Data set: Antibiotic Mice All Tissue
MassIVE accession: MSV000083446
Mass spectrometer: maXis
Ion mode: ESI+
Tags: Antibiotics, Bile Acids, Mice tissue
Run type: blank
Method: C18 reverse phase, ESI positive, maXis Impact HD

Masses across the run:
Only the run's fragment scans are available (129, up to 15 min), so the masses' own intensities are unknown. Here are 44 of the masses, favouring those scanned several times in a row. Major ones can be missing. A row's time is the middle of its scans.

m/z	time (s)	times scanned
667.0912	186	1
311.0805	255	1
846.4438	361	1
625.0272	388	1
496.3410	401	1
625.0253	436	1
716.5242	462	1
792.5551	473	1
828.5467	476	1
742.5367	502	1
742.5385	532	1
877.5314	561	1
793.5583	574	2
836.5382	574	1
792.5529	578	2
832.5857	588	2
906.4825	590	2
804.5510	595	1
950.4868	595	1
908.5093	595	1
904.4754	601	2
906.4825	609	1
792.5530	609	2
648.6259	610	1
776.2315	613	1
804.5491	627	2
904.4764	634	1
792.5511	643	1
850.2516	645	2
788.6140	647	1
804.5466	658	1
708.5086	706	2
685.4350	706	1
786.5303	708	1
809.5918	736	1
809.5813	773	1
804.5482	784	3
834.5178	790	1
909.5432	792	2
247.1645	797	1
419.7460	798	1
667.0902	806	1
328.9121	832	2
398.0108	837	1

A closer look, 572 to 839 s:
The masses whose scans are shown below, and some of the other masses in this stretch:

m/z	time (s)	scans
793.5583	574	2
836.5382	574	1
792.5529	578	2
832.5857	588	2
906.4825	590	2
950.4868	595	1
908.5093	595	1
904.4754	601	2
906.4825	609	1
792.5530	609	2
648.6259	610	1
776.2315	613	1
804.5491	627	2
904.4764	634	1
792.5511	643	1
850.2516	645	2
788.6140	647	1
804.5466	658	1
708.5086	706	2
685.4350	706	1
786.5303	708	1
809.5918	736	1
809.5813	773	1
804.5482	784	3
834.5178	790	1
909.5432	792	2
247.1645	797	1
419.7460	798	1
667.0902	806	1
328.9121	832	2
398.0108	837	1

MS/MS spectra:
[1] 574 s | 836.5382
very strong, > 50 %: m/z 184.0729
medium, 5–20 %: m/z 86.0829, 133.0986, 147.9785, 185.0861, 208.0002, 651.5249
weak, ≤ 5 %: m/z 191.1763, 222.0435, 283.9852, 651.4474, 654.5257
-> C46H79NO10P+; most likely C46H78NO10P as [M+H]+. No structure assigned. Confidence 0.84. Likely class: Glycerophospholipids.
Peaks:
208.0002 = C5H7NO6P+
147.9785 = C3H3NO4P+

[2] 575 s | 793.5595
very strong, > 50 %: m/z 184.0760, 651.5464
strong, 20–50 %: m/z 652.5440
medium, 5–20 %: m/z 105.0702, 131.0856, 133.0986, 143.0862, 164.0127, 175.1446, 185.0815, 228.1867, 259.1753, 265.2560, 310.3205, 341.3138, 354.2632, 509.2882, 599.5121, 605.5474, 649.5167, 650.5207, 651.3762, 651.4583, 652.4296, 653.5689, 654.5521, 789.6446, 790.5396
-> Tentative composition C45H79NO8P+. What was isolated is the M+1 isotope of that ion. Confidence 0.50.

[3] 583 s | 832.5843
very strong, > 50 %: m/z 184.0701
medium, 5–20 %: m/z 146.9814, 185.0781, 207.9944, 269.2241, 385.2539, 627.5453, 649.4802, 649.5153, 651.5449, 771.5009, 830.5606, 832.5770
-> Tentative composition C48H83NO8P+. This scan alone may not settle the call.

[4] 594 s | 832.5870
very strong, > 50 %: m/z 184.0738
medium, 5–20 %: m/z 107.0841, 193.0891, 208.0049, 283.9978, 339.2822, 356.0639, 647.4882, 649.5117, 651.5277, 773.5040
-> C48H83NO8P+; most likely C48H82NO8P as [M+H]+. No structure assigned. Confidence 0.81. Likely class: Glycerophospholipids.
Peaks:
773.5040 = C45H74O8P+ (C3H9N lost)
107.0841 = C8H11+

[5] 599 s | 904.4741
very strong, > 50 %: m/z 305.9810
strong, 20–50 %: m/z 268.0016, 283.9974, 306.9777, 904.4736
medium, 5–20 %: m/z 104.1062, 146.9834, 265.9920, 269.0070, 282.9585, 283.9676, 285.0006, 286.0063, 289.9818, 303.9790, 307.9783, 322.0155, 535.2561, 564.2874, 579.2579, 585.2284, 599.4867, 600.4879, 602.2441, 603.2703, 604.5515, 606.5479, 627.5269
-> By mass alone: 104.1062 C5H14NO+. No confident formula. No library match.

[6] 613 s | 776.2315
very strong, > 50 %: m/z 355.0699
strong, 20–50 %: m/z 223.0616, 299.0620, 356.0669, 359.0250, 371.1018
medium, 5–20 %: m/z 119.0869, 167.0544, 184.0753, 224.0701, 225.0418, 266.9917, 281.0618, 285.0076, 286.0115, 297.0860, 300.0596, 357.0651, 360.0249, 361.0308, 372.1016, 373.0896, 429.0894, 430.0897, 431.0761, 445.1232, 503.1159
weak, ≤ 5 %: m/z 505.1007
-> Reads as siloxane background ion. Confidence 0.95.

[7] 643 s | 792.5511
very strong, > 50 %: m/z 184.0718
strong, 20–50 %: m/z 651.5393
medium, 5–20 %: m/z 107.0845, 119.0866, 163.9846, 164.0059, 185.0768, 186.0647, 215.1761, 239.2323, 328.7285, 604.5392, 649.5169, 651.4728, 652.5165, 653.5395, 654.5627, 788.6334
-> Tentative composition C45H79NO8P+. Confidence 0.89. Likely class: Glycerophospholipids.
Peaks:
651.4728 = C38H68O6P+ (C7H11NO2 lost)
107.0845 = C8H11+

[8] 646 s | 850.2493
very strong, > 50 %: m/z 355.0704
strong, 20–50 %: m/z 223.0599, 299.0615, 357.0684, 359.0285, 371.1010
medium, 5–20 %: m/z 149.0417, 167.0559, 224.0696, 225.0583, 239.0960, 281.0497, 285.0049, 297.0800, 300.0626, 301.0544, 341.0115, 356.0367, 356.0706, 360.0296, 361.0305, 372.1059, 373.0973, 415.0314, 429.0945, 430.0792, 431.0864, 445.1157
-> Reads as siloxane background ion. Confidence 0.95.

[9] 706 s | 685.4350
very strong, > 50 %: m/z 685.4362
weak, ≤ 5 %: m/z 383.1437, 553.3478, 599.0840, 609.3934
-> Tentative composition C42H63NaO4P+. Another ion of the same compound would help confirm this.

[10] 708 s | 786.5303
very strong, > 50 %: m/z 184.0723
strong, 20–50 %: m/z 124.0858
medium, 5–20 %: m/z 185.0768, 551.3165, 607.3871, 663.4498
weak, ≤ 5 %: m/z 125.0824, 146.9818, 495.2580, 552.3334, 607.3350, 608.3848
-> Tentative composition C42H77NO10P+. This scan alone may not settle the call. Confidence 0.64.

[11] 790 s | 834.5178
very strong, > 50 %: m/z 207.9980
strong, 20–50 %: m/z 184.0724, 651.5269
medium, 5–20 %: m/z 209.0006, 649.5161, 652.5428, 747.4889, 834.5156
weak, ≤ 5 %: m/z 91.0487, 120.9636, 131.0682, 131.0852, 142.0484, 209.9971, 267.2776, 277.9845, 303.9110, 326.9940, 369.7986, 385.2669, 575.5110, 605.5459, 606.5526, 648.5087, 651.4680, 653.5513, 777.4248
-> Tentative composition C44H78NNaO10P+. Another ion of the same compound would help confirm this. Confidence 0.73.
Peaks:
834.5156 = precursor
207.9980 = C3H8NNaO6P+

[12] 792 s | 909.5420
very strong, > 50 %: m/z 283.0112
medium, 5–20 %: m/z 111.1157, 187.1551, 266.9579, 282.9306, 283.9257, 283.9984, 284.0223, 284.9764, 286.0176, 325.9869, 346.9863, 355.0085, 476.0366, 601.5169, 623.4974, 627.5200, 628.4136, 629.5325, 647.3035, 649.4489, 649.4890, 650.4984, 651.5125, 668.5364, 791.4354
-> Probably PI 38:4, C47H83O13P, as [M+Na]+. This scan alone may not settle the call. Confidence 0.84.
Peaks:
284.9764 = C8H7NaO8P+
111.1157 = C8H15+

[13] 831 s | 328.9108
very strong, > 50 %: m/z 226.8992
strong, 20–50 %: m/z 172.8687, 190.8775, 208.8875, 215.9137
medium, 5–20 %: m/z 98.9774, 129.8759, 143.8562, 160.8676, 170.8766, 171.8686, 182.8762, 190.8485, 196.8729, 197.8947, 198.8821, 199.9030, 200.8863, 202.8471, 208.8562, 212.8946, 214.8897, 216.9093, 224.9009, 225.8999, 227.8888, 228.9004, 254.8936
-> Reads as inorganic or metal-containing ion. This scan alone may not settle the call. Confidence 0.71.

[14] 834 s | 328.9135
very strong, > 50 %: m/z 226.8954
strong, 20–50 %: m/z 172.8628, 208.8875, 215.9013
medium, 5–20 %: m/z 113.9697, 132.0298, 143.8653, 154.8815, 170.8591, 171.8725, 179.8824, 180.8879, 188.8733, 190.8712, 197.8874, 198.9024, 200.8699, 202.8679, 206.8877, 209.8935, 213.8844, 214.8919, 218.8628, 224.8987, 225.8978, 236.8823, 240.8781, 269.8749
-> Reads as inorganic or metal-containing ion. Confidence 0.80.

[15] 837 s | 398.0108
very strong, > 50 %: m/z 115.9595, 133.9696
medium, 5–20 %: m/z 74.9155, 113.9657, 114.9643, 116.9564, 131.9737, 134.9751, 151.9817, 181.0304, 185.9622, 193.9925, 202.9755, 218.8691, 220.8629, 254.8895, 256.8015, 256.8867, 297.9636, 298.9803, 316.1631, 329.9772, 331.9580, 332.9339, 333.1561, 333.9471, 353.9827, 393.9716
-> Reads as inorganic or metal-containing ion. This scan alone may not settle the call. Confidence 0.76.

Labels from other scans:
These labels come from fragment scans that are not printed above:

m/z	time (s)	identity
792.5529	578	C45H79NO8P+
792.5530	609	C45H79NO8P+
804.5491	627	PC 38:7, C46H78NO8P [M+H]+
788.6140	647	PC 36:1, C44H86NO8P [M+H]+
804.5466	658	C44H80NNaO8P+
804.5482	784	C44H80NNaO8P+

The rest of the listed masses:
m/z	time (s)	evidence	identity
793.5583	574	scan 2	perhaps an isotope peak of C45H79NO8P+
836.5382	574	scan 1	probably C46H78NO10P [M+H]+
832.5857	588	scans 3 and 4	probably C48H82NO8P [M+H]+
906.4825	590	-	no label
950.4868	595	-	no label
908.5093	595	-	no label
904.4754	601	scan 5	no label
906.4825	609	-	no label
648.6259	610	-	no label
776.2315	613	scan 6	probably a siloxane background ion
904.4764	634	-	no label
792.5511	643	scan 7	tentatively C45H79NO8P+
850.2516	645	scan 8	probably a siloxane background ion
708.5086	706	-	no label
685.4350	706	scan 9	tentatively C42H63NaO4P+
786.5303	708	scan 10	tentatively C42H77NO10P+
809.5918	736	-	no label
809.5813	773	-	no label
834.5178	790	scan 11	tentatively C44H78NNaO10P+
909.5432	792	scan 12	likely PI 38:4, C47H83O13P [M+Na]+
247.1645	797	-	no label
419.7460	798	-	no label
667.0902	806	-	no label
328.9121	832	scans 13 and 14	probably an inorganic or metal-containing ion
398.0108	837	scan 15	probably an inorganic or metal-containing ion